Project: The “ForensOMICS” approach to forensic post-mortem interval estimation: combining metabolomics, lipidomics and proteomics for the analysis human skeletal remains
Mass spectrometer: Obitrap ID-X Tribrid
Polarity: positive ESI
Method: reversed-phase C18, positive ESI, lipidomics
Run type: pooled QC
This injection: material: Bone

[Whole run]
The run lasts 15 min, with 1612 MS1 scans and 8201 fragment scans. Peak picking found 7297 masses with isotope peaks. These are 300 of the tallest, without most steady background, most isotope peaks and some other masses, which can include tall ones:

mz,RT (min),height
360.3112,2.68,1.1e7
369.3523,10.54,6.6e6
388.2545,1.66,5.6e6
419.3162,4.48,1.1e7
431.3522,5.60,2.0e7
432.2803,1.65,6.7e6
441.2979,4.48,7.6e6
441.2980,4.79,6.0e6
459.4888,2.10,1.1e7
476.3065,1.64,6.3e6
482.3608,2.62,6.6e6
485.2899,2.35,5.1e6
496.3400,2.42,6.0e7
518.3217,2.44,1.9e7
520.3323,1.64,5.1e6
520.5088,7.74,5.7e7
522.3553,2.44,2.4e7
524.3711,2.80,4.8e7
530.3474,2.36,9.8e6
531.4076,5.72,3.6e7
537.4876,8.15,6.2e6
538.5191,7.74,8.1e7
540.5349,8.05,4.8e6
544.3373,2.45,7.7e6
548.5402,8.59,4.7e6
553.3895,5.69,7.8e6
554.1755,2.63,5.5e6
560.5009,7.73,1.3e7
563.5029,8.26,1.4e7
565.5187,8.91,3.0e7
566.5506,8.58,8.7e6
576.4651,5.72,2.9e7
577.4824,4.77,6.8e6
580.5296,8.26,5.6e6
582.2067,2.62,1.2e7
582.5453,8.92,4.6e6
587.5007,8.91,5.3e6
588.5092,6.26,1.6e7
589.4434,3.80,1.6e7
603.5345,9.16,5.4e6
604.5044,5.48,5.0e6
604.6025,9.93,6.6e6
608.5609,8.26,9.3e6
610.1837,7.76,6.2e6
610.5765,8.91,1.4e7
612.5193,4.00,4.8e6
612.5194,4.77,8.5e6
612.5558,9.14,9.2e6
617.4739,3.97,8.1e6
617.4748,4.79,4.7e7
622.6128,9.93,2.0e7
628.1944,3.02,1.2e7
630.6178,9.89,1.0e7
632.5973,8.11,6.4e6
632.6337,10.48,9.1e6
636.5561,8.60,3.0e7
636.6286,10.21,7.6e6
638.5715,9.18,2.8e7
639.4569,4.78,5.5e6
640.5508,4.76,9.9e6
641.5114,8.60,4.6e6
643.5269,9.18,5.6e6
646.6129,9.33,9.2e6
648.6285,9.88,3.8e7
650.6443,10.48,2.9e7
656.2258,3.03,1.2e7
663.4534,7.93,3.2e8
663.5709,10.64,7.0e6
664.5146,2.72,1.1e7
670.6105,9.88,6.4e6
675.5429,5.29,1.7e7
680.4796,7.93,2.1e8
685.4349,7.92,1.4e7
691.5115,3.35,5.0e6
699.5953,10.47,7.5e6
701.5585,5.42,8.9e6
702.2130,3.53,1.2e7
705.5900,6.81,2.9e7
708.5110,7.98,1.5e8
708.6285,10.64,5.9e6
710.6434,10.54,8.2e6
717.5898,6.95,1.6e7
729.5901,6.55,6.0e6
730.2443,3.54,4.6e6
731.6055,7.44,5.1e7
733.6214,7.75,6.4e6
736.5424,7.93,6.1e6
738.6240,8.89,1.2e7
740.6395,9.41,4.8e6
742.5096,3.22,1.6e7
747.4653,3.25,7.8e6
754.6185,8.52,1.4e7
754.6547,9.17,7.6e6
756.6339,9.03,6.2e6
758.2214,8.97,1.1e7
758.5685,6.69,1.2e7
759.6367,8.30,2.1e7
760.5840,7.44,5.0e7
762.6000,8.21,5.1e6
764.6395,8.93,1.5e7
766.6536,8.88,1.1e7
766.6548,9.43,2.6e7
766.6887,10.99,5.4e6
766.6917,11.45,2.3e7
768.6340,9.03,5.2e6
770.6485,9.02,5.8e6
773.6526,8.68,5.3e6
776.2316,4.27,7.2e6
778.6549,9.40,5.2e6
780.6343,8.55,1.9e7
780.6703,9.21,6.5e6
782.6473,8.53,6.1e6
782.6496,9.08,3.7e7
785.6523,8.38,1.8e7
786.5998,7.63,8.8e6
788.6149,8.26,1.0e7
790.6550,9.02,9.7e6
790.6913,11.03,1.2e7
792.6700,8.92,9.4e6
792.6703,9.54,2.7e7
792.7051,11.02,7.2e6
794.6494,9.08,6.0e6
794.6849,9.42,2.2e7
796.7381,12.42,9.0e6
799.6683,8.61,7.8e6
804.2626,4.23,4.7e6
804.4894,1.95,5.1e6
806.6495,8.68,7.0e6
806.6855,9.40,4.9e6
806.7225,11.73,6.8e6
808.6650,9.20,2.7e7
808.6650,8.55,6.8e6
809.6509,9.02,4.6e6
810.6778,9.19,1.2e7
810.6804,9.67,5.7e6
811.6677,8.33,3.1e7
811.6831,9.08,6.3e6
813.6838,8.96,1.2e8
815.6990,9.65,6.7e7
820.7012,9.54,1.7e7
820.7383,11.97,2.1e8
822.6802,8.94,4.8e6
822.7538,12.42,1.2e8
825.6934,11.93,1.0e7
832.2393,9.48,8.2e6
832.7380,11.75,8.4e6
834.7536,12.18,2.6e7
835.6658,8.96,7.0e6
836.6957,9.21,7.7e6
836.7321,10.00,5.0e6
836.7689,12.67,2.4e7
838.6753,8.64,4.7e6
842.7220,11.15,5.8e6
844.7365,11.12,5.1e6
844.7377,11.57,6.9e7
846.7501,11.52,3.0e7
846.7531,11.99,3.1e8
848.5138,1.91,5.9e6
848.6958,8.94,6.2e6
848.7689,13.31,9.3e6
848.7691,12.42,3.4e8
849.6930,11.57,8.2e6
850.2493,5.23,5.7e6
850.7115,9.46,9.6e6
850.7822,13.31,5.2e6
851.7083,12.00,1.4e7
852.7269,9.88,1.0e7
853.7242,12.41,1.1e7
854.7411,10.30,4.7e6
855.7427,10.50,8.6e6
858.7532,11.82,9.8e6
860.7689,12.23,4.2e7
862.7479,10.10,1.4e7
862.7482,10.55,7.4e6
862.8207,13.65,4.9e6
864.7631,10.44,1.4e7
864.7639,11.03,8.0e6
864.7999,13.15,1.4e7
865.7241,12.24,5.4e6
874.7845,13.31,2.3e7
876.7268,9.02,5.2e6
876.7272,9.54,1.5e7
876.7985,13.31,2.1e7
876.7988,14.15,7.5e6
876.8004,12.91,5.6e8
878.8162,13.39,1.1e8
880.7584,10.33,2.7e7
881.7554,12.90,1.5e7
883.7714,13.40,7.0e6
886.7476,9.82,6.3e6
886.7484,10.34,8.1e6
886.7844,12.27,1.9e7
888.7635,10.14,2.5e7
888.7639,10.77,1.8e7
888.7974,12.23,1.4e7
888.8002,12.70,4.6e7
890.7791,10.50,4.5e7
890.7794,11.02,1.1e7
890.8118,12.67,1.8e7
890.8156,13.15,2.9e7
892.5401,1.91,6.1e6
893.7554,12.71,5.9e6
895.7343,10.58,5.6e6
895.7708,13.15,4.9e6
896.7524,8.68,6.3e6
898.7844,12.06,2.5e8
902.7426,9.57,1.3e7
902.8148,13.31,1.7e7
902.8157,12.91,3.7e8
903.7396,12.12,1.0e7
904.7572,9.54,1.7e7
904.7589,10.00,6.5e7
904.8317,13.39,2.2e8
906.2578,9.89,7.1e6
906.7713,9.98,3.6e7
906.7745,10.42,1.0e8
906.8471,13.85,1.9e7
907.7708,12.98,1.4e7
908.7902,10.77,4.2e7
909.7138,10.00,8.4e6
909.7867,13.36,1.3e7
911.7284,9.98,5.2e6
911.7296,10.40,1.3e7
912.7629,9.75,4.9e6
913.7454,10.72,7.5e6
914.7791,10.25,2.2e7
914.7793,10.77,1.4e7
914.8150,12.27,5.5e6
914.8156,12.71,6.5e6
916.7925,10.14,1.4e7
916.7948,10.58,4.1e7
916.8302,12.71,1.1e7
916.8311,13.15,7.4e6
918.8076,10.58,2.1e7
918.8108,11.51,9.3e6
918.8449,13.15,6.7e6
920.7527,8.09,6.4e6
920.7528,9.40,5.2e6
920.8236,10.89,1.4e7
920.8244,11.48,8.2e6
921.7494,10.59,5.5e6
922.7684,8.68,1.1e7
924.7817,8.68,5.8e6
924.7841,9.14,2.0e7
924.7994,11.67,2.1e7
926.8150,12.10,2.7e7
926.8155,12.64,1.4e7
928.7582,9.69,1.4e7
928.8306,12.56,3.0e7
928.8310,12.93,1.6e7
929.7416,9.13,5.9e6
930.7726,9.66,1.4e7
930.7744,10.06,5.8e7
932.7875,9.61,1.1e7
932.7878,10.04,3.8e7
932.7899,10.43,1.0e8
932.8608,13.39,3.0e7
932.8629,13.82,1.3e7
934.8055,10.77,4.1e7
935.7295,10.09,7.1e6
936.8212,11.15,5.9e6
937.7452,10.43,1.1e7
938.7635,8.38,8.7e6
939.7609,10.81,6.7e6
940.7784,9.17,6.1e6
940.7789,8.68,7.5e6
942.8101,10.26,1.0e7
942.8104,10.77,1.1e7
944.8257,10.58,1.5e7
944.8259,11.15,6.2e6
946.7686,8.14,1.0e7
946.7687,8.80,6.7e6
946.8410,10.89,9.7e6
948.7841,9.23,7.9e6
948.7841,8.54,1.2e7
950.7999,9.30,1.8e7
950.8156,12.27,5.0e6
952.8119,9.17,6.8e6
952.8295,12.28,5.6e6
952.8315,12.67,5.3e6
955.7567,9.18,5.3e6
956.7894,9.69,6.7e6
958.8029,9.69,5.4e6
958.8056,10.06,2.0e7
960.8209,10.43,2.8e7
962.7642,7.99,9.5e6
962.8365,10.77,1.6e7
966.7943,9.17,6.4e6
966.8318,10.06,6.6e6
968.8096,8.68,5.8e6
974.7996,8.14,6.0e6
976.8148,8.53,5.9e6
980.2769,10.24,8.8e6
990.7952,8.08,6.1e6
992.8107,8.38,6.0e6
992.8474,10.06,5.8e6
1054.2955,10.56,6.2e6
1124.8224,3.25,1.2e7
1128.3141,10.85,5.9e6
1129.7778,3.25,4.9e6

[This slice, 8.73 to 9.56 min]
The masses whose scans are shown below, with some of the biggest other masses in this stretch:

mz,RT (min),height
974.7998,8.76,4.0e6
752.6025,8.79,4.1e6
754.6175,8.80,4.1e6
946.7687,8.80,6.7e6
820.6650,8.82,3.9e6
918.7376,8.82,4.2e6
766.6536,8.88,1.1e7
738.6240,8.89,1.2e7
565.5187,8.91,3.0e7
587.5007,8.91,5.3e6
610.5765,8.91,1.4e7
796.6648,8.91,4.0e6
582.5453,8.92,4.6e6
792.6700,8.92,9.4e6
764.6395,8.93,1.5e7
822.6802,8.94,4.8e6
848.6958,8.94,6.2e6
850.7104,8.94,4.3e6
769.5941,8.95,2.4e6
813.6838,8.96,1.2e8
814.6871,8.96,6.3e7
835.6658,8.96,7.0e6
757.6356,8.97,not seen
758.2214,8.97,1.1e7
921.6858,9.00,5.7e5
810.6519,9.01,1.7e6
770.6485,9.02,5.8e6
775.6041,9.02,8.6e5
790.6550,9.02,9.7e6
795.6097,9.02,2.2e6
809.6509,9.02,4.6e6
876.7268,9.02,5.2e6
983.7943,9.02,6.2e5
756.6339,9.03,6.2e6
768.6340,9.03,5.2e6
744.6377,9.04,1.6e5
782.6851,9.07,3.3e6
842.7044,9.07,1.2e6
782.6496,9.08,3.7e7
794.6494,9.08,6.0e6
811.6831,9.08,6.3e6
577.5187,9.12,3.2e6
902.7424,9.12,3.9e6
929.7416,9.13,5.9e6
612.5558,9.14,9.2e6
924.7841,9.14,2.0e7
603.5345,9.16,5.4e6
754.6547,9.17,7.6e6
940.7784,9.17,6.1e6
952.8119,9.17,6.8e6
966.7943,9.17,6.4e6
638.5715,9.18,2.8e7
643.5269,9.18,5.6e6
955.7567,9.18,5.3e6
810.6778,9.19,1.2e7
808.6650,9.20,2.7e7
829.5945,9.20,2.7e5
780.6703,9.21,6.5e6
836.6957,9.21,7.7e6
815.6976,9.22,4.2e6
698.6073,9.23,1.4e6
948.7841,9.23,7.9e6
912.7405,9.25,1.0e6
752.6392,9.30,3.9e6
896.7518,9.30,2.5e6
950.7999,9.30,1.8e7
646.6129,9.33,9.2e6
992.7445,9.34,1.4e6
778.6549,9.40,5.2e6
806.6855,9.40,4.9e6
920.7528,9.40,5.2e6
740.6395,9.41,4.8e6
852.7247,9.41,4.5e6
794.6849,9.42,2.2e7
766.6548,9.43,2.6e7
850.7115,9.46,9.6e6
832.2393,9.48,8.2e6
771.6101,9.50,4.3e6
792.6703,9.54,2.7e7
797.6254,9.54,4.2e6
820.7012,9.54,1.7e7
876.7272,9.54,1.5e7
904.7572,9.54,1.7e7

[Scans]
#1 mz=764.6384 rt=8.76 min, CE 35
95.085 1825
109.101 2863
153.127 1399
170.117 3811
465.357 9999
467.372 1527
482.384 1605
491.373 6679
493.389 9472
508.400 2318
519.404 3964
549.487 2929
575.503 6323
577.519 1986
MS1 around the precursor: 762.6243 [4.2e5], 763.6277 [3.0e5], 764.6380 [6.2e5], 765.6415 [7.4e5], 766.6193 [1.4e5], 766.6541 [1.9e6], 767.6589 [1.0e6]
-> Small ions: 170.117 C9H16NO2+, 153.127 C10H17O+, 109.101 C8H13+, 95.085 C7H11+.

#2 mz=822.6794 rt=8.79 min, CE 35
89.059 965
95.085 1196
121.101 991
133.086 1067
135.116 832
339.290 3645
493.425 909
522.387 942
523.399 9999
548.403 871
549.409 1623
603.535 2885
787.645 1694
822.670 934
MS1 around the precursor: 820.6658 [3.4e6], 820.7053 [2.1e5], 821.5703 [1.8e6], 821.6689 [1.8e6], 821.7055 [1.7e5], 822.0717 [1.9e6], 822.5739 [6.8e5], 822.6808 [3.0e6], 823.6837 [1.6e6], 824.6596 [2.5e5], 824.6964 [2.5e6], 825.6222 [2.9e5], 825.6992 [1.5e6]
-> Best ion formula, uncertain: C49H92NO8+.
Fragment ions: 787.645: C49H87O7+ | 603.535: C39H71O4+ | 523.399: C31H55O6+ | 493.425: C31H57O4+ | 339.290: C21H39O3+ | 135.116: C10H15+ | 121.101: C9H13+ | 95.085: C7H11+

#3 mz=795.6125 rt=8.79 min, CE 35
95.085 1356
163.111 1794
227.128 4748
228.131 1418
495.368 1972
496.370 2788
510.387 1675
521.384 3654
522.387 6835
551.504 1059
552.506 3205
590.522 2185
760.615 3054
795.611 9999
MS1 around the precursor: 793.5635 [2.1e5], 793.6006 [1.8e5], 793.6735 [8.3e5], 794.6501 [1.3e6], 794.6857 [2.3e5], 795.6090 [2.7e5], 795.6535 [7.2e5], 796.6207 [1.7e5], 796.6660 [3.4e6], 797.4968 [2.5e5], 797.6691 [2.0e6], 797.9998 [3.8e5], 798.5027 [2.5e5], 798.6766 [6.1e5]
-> Best ion formula, uncertain: C48H84NaO7+. The spectrum may be mixed.
Fragment ions: 795.611: precursor | 551.504: C35H67O4+ | 521.384: C31H53O6+ | 495.368: C29H51O6+ | 227.128: C12H19O4+ | 163.111: C11H15O+ | 95.085: C7H11+

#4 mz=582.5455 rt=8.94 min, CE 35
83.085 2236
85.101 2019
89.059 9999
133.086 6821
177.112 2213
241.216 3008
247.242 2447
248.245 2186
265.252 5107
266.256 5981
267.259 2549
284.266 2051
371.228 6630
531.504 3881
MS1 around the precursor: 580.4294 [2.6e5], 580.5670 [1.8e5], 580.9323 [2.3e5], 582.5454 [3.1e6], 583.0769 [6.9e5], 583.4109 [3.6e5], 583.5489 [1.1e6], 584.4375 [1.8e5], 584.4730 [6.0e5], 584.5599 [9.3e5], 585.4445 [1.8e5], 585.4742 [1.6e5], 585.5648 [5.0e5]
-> C36H72NO4+; most likely C36H68O4 as [M+NH4]+. No structure assigned. Confidence 0.71. Class: Fatty Acyls. Another ion of the same compound would help confirm this.
Fragment ions: 265.252: C18H33O+ | 247.242: C18H31+ | 241.216: C15H29O2+ | 85.101: C6H13+ | 83.085: C6H11+

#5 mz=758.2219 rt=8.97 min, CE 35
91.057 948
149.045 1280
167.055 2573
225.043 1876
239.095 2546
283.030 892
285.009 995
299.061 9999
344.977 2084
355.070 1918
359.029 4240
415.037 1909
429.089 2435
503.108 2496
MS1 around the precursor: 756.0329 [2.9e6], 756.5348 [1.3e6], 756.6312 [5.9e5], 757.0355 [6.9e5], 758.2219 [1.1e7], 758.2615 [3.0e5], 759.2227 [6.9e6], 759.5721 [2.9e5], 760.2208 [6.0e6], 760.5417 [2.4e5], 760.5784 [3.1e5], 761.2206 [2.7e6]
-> Reads as siloxane background ion. Confidence 0.95.

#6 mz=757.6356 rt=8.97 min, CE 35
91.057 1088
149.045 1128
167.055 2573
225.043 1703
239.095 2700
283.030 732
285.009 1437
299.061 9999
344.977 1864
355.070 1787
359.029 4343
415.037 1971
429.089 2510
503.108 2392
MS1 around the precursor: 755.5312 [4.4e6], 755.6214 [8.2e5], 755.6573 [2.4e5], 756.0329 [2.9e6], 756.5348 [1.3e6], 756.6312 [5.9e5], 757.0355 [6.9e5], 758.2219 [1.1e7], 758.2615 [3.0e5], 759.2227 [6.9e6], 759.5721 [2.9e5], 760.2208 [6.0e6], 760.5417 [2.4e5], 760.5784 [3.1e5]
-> Reads as siloxane background ion. Confidence 0.95.

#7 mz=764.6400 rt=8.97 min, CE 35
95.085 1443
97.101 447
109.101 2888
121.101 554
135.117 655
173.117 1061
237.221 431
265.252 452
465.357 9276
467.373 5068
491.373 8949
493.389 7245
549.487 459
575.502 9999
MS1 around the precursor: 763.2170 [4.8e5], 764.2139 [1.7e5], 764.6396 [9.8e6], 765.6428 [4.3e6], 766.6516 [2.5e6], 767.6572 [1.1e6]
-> C46H86NO7+; most likely C46H82O7 as [M+NH4]+. No structure assigned. Confidence 0.96. Class: Glycerolipids.
Fragment ions: 575.502: C37H67O4+ | 549.487: C35H65O4+ | 493.389: C30H53O5+ | 491.373: C30H51O5+ | 467.373: C28H51O5+ | 465.357: C28H49O5+ | 265.252: C18H33O+ | 237.221: C16H29O+ | 173.117: C9H17O3+ | 135.117: C10H15+ | 121.101: C9H13+ | 109.101: C8H13+ | 97.101: C7H13+ | 95.085: C7H11+

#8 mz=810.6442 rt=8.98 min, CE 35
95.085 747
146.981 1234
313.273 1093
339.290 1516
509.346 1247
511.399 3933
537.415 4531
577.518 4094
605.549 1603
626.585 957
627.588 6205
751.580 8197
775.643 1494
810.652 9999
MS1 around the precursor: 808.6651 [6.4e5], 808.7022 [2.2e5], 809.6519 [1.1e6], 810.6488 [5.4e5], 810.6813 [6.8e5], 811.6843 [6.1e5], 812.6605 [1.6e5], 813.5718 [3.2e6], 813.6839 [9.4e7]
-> Small ions: 95.085 C7H11+. The spectrum may be mixed.

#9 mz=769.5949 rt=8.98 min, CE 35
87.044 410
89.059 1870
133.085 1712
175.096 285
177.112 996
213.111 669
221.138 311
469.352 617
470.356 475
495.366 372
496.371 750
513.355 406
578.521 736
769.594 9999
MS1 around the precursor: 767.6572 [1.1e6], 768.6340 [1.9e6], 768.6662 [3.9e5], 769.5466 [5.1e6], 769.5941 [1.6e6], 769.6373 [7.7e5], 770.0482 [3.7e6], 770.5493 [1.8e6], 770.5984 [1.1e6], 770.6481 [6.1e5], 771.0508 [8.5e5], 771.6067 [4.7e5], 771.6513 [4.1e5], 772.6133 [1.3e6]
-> Elutes with scan 7, and together they fit one molecule, C46H82O7, as [M+NH4]+ there and [M+Na]+ here. That would make the ion C46H82NaO7+.
Fragment ions: 769.594: precursor | 513.355: C30H50NaO5+ | 469.352: C27H49O6+ | 213.111: C11H17O4+ | 175.096: C8H15O4+ | 87.044: C4H7O2+

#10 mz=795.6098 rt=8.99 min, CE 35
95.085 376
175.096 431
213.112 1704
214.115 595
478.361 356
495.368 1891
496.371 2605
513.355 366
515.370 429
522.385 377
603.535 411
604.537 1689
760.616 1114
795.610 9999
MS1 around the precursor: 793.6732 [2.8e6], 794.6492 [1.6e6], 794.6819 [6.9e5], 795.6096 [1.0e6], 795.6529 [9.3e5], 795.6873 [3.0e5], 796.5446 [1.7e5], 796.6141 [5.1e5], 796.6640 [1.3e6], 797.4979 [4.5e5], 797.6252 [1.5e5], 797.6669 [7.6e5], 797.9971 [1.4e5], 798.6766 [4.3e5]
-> Best ion formula, uncertain: C48H84NaO7+. The spectrum may be mixed.
Fragment ions: 795.610: precursor | 603.535: C39H71O4+ | 495.368: C29H51O6+ | 213.112: C11H17O4+ | 175.096: C8H15O4+ | 95.085: C7H11+

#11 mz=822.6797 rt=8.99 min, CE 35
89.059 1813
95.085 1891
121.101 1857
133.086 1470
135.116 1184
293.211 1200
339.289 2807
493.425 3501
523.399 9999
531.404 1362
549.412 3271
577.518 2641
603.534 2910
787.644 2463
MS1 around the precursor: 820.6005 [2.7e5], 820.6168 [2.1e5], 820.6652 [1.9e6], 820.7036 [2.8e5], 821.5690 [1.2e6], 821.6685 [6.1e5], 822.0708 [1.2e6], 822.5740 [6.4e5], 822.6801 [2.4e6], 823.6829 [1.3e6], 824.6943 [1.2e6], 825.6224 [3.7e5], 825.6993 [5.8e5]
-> Best ion formula, uncertain: C49H92NO8+.
Fragment ions: 787.644: C49H87O7+ | 603.534: C39H71O4+ | 577.518: C37H69O4+ | 549.412: C33H57O6+ | 523.399: C31H55O6+ | 493.425: C31H57O4+ | 339.289: C21H39O3+ | 293.211: C18H29O3+ | 135.116: C10H15+ | 121.101: C9H13+ | 95.085: C7H11+

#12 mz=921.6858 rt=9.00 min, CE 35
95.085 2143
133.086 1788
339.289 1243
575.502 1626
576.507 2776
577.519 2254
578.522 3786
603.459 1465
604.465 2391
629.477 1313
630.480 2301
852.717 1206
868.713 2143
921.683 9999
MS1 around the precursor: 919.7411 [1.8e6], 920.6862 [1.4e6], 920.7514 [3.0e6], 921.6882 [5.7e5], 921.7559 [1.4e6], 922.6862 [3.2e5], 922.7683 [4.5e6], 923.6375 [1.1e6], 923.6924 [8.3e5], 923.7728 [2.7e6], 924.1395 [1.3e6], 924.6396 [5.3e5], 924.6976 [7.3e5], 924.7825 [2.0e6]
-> Small ions: 95.085 C7H11+. The spectrum may be mixed.

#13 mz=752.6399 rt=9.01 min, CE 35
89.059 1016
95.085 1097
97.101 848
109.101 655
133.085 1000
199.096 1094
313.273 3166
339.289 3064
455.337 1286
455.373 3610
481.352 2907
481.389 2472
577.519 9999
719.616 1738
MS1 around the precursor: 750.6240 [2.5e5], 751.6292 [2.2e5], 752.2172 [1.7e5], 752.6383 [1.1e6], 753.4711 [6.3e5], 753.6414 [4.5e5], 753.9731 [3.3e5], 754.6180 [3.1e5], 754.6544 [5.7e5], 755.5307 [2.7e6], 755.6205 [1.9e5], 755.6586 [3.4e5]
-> Best ion formula, uncertain: C45H86NO7+.
Fragment ions: 577.519: C37H69O4+ | 481.389: C29H53O5+ | 481.352: C28H49O6+ | 455.373: C27H51O5+ | 455.337: C26H47O6+ | 339.289: C21H39O3+ | 313.273: C19H37O3+ | 199.096: C10H15O4+ | 109.101: C8H13+ | 97.101: C7H13+ | 95.085: C7H11+

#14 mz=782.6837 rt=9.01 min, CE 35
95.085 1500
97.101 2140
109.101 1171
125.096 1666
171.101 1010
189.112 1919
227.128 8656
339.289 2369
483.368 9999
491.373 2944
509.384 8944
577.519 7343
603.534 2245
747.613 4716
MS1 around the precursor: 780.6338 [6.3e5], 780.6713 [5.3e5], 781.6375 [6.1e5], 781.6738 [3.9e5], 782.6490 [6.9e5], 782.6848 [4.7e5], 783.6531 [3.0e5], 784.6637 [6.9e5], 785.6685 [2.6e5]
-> Small ions: 171.101 C9H15O3+, 125.096 C8H13O+, 109.101 C8H13+, 97.101 C7H13+, 95.085 C7H11+. The spectrum may be mixed.

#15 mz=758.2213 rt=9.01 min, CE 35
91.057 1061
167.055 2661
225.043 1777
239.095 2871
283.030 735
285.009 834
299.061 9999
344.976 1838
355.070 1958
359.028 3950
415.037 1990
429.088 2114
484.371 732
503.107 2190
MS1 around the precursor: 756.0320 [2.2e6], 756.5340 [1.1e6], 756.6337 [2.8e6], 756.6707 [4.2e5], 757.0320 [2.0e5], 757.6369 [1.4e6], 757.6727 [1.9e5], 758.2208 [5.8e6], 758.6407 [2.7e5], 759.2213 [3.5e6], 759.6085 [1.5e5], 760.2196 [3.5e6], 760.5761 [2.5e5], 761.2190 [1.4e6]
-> Reads as siloxane background ion. Confidence 0.95.

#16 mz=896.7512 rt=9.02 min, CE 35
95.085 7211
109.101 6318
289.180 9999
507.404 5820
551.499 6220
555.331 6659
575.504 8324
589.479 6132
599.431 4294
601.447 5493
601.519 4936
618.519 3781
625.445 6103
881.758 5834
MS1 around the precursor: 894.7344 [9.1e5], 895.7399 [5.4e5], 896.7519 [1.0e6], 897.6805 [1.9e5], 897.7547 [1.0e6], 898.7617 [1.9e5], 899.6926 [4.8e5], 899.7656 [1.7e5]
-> Small ions: 109.101 C8H13+, 95.085 C7H11+.

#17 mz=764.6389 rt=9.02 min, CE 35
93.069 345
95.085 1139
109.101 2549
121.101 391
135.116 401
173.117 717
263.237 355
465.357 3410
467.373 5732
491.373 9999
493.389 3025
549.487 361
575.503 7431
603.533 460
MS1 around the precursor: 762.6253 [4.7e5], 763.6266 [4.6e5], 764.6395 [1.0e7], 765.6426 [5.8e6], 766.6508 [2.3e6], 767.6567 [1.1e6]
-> C46H86NO7+; most likely C46H82O7 as [M+NH4]+. No structure assigned. Confidence 0.95. Class: Glycerolipids.
Fragment ions: 603.533: C39H71O4+ | 575.503: C37H67O4+ | 493.389: C30H53O5+ | 491.373: C30H51O5+ | 467.373: C28H51O5+ | 465.357: C28H49O5+ | 173.117: C9H17O3+ | 135.116: C10H15+ | 109.101: C8H13+ | 95.085: C7H11+

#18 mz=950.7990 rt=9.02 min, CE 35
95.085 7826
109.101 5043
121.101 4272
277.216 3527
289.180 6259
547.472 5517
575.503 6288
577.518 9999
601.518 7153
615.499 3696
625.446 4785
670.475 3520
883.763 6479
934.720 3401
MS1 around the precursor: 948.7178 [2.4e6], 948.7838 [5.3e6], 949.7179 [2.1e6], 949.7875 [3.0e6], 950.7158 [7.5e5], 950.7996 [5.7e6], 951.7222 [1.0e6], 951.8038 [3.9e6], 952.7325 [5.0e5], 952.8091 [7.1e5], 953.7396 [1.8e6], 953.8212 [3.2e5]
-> Best ion formula, uncertain: C57H108NO9+. Confidence 0.51.
Fragment ions: 883.763: C56H101NO6+• | 601.518: C39H69O4+ | 577.518: C37H69O4+ | 575.503: C37H67O4+ | 547.472: C35H63O4+ | 289.180: C18H25O3+ | 277.216: C18H29O2+ | 121.101: C9H13+ | 109.101: C8H13+ | 95.085: C7H11+

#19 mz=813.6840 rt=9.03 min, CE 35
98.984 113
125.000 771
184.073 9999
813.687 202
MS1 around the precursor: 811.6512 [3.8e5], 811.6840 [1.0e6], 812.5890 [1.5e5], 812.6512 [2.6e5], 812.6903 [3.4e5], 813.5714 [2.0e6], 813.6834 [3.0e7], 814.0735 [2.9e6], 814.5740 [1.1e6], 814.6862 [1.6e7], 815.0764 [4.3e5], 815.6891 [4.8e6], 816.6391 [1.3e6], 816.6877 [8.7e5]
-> Likely the lipid SM 42:2;O2 (C47H93N2O6P, [M+H]+). Confidence 0.88.
Fragment ions: 813.687: precursor | 184.073: C5H15NO4P+ | 125.000: C2H6O4P+

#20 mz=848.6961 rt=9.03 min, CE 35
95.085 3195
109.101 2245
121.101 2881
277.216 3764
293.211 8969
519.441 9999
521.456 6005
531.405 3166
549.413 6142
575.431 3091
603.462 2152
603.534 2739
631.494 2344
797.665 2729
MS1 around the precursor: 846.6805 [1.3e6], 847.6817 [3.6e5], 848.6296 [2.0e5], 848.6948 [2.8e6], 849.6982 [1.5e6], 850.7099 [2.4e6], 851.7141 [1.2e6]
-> Small ions: 121.101 C9H13+, 109.101 C8H13+, 95.085 C7H11+. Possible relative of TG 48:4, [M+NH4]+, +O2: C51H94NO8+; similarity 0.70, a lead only.

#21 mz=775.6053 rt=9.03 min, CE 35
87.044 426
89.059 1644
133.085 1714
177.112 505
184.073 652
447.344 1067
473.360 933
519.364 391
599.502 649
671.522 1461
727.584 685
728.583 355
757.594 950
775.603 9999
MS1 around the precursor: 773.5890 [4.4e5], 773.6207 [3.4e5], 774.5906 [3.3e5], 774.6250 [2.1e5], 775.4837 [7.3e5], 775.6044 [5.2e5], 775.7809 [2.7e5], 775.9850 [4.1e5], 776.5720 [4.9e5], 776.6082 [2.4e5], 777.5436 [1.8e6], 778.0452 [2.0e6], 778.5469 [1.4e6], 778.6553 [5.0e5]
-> Mass differences fit H2O to 757.594. Small ions: 89.059 C4H9O2+, 87.044 C4H7O2+. Possible markers: 89.059 (polyethylene glycol unit). The spectrum may be mixed.

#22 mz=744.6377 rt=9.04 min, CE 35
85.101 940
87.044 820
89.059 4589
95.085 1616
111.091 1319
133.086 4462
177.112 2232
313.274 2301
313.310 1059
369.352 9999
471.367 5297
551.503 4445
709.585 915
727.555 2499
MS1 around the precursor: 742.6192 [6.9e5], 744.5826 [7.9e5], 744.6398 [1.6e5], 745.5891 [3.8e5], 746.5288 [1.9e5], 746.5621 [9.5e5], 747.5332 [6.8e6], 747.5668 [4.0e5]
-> Tentatively CCCCCCCCCCCCCCCC(=O)OC(CO)COCC(COC(=O)CCCC)OC(=O)CCCCCCCCCCCCCCC or a related isomer (C43H82O8, [M+NH4]+). Confidence 0.51. Class: Glycerolipids. This scan alone may not settle the call. The spectrum may be mixed.
Fragment ions: 551.503: C35H67O4+ | 471.367: C27H51O6+ | 369.352: C27H45+ | 313.310: C20H41O2+ | 313.274: C19H37O3+ | 95.085: C7H11+ | 87.044: C4H7O2+ | 85.101: C6H13+

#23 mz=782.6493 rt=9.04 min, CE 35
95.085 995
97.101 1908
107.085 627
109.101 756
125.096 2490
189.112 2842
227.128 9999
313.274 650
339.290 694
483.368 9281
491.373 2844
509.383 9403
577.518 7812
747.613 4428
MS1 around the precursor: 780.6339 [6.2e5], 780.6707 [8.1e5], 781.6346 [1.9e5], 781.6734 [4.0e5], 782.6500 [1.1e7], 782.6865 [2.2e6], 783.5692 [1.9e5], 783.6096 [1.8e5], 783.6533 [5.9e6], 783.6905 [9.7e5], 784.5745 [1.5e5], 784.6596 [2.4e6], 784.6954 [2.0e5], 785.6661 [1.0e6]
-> Best ion formula, uncertain: C46H88NO8+.
Fragment ions: 747.613: C46H83O7+ | 577.518: C37H69O4+ | 509.383: C30H53O6+ | 483.368: C28H51O6+ | 339.290: C21H39O3+ | 313.274: C19H37O3+ | 227.128: C12H19O4+ | 189.112: C9H17O4+ | 125.096: C8H13O+ | 109.101: C8H13+ | 107.085: C8H11+ | 97.101: C7H13+ | 95.085: C7H11+

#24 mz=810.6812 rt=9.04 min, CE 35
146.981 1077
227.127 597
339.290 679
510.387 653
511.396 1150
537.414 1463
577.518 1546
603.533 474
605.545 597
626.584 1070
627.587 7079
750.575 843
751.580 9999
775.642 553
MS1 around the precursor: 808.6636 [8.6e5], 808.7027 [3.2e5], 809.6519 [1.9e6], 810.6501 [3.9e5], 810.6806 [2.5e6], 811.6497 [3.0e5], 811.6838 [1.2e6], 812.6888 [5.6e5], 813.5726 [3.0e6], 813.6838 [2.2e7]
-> Best ion formula, uncertain: C48H92NO8+. This scan alone may not settle the call.

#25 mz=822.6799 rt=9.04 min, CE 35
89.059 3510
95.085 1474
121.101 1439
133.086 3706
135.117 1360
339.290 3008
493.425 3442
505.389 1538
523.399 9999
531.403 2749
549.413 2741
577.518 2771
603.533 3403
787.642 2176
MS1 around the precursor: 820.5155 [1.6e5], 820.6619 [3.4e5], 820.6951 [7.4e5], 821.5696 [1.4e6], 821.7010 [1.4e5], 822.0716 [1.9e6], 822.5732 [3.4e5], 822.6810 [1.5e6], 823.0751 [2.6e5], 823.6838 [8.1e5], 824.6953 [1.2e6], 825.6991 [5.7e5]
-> Best ion formula, uncertain: C49H92NO8+. The spectrum may be mixed.
Fragment ions: 787.642: C49H87O7+ | 603.533: C39H71O4+ | 577.518: C37H69O4+ | 549.413: C33H57O6+ | 523.399: C31H55O6+ | 505.389: C31H53O5+ | 493.425: C31H57O4+ | 339.290: C21H39O3+ | 135.117: C10H15+ | 121.101: C9H13+ | 95.085: C7H11+

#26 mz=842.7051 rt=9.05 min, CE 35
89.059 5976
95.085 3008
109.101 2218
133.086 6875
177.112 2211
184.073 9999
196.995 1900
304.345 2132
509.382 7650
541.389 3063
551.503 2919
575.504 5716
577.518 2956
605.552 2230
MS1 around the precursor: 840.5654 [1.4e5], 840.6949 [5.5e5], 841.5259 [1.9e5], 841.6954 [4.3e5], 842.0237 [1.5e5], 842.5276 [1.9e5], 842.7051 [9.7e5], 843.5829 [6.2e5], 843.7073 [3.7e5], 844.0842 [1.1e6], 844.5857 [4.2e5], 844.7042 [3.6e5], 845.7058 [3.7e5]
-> Small ions: 109.101 C8H13+, 95.085 C7H11+, 89.059 C4H9O2+. Possible markers: 89.059 (polyethylene glycol unit).

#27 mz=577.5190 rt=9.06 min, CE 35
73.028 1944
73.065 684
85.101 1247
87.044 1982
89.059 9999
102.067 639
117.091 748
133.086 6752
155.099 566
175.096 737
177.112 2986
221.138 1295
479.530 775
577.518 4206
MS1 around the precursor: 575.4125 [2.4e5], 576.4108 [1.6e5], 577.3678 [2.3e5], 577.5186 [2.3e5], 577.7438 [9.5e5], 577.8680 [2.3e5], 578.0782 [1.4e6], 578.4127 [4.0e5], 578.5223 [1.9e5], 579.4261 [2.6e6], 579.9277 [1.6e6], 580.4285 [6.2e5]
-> Ion formula C37H69O4+; adduct and structure open. Confidence 0.97. Class: Glycerolipids. This scan alone may not settle the call. The spectrum may be mixed.
Fragment ions: 577.518: precursor | 175.096: C8H15O4+ | 117.091: C6H13O2+ | 87.044: C4H7O2+ | 85.101: C6H13+ | 73.065: C4H9O+ | 73.028: C3H5O2+

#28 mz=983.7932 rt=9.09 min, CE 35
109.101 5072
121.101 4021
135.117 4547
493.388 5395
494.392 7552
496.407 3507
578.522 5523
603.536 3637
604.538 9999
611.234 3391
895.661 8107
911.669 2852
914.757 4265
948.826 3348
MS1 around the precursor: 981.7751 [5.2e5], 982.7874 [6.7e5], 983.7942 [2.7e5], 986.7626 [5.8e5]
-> Small ions: 135.117 C10H15+, 121.101 C9H13+, 109.101 C8H13+.

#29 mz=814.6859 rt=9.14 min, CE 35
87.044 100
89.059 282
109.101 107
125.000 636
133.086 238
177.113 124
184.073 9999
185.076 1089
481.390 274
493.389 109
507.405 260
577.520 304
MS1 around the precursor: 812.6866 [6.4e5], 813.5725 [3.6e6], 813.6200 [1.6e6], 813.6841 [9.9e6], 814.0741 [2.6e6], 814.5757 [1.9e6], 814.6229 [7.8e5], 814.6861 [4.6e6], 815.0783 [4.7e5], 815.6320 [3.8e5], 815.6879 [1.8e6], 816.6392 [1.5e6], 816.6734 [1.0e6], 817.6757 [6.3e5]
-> Likely the lipid SM 42:2;O2 (C47H93N2O6P, [M+H]+). What was isolated is the M+1 isotope of that ion. Confidence 0.84. The spectrum may be mixed.

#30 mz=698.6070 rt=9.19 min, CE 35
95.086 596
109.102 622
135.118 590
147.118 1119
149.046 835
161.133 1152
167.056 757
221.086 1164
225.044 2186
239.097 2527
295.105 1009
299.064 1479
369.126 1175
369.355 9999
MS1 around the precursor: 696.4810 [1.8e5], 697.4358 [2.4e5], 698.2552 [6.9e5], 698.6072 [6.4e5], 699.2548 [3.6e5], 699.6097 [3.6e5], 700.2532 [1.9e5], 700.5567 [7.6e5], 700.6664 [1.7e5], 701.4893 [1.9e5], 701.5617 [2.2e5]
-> Best ion formula, uncertain: C45H80NO4+. This scan alone may not settle the call. The spectrum may be mixed.

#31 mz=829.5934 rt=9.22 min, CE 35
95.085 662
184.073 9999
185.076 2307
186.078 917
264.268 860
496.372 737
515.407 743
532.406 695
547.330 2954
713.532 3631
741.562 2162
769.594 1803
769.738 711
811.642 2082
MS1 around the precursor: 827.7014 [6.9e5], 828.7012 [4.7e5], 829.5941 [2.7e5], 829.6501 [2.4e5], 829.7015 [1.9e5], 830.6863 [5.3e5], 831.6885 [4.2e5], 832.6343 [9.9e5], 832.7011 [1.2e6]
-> Small ions: 95.085 C7H11+. The spectrum may be mixed.

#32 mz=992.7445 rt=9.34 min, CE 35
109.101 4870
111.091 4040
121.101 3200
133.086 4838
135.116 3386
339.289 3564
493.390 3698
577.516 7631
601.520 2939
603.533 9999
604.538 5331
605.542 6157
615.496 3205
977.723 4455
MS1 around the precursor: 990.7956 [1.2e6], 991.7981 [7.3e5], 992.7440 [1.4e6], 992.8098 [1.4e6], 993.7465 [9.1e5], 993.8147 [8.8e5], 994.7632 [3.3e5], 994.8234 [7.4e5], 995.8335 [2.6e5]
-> Best ion formula, uncertain: C61H103NO7P+. Confidence 0.52. The spectrum may be mixed.
Fragment ions: 977.723: C60H100NO7P+• | 603.533: C39H71O4+ | 577.516: C37H69O4+ | 493.390: C33H51NO2+• | 339.289: C21H39O3+ | 135.116: C10H15+ | 121.101: C9H13+ | 109.101: C8H13+

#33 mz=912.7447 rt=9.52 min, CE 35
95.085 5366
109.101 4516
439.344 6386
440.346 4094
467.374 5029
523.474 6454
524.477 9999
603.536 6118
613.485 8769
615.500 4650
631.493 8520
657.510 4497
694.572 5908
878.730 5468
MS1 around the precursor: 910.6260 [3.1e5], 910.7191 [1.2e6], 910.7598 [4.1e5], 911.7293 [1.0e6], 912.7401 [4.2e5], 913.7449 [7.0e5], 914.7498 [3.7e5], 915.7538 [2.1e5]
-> Small ions: 109.101 C8H13+, 95.085 C7H11+.

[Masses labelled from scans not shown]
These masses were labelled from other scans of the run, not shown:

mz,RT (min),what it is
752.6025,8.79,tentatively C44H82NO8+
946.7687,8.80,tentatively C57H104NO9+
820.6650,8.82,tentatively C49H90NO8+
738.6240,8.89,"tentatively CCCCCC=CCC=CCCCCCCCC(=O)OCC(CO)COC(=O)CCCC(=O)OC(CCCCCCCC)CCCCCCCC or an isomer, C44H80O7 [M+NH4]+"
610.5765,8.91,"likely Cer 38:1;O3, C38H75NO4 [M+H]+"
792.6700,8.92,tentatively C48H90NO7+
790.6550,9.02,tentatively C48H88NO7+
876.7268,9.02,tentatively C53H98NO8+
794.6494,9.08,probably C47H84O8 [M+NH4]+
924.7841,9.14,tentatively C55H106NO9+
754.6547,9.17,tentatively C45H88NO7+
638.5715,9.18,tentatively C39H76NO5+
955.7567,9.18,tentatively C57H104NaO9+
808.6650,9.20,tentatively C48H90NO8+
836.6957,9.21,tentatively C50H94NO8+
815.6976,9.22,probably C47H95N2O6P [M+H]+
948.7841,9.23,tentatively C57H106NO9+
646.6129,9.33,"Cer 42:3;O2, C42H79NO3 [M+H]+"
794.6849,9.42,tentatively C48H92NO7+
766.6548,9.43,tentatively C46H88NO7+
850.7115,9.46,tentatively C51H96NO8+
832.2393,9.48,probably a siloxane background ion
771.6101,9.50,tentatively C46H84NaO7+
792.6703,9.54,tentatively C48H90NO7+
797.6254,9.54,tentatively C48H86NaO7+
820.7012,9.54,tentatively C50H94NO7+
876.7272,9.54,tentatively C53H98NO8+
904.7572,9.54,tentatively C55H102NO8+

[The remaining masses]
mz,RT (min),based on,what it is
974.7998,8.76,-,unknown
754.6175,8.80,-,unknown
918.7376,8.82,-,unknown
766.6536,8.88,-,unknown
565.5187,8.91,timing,probably [M+H]+ of the molecule that gives 582.5453 (C36H68O4)
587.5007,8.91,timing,probably [M+Na]+ of the molecule that gives 582.5453 (C36H68O4)
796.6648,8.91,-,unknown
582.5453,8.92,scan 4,probably C36H68O4 [M+NH4]+
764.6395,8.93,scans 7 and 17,probably C46H82O7 [M+NH4]+
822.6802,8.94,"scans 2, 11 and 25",tentatively C49H92NO8+
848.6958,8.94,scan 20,unknown
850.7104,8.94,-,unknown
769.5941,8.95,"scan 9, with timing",probably [M+Na]+ of the molecule that gives 764.6395 (C46H82O7)
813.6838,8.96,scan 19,"likely SM 42:2;O2, C47H93N2O6P [M+H]+"
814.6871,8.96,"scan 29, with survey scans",probably an isotope peak of 813.6838
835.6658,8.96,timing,probably [M+Na]+ of the molecule that gives 813.6838 (likely SM 42:2;O2)
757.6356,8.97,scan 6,"probably a siloxane background ion (not in the survey scan, so doubtful)"
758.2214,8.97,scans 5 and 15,probably a siloxane background ion
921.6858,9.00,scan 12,unknown
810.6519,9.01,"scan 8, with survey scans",probably an isotope peak of 809.6509
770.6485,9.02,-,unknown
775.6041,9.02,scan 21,unknown
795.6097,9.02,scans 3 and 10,tentatively C48H84NaO7+ (the spectrum may be mixed)
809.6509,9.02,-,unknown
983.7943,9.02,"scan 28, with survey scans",probably an isotope peak of 982.7884
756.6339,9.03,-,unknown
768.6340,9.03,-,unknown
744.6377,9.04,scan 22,"tentatively CCCCCCCCCCCCCCCC(=O)OC(CO)COCC(COC(=O)CCCC)OC(=O)CCCCCCCCCCCCCCC or an isomer, C43H82O8 [M+NH4]+ (the spectrum may be mixed)"
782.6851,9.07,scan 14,unknown
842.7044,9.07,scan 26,unknown
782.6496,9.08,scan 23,tentatively C46H88NO8+
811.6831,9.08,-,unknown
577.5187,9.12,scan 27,probably C37H69O4+ (the spectrum may be mixed)
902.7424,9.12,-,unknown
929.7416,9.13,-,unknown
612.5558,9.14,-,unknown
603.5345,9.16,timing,probably [M+H-H2O]+ of the molecule that gives 638.5715 (tentatively C39H72O5)
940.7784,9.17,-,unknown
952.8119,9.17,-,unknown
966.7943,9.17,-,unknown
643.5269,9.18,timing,probably [M+Na]+ of the molecule that gives 638.5715 (tentatively C39H72O5)
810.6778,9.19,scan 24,tentatively C48H92NO8+
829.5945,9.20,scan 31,unknown
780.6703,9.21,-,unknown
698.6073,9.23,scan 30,tentatively C45H80NO4+ (the spectrum may be mixed)
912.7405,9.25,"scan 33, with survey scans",probably an isotope peak of 911.7300
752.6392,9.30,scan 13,tentatively C45H86NO7+
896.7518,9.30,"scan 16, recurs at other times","unknown (perhaps background, or a peak's tail)"
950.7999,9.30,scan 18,tentatively C57H108NO9+
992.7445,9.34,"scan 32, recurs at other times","tentatively C61H103NO7P+ (the spectrum may be mixed) (perhaps background, or a peak's tail)"
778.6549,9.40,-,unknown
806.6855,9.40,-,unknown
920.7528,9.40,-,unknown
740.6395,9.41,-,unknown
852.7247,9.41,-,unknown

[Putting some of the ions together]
- At 8.92 min, 3 masses probably come from one molecule, C36H68O4: 582.5453 [M+NH4]+, 565.5187 [M+H]+ and 587.5007 [M+Na]+.
- At 8.93 min, 2 masses probably come from one molecule, C46H82O7: 764.6395 [M+NH4]+ and 769.5941 [M+Na]+.
- At 8.96 min, 2 masses probably come from one molecule, likely SM 42:2;O2 (C47H93N2O6P): 813.6838 [M+H]+ and 835.6658 [M+Na]+.
- At 9.18 min, 3 masses probably come from one molecule, C39H72O5: 638.5715 [M+NH4]+, 643.5269 [M+Na]+ and 603.5345 [M+H-H2O]+.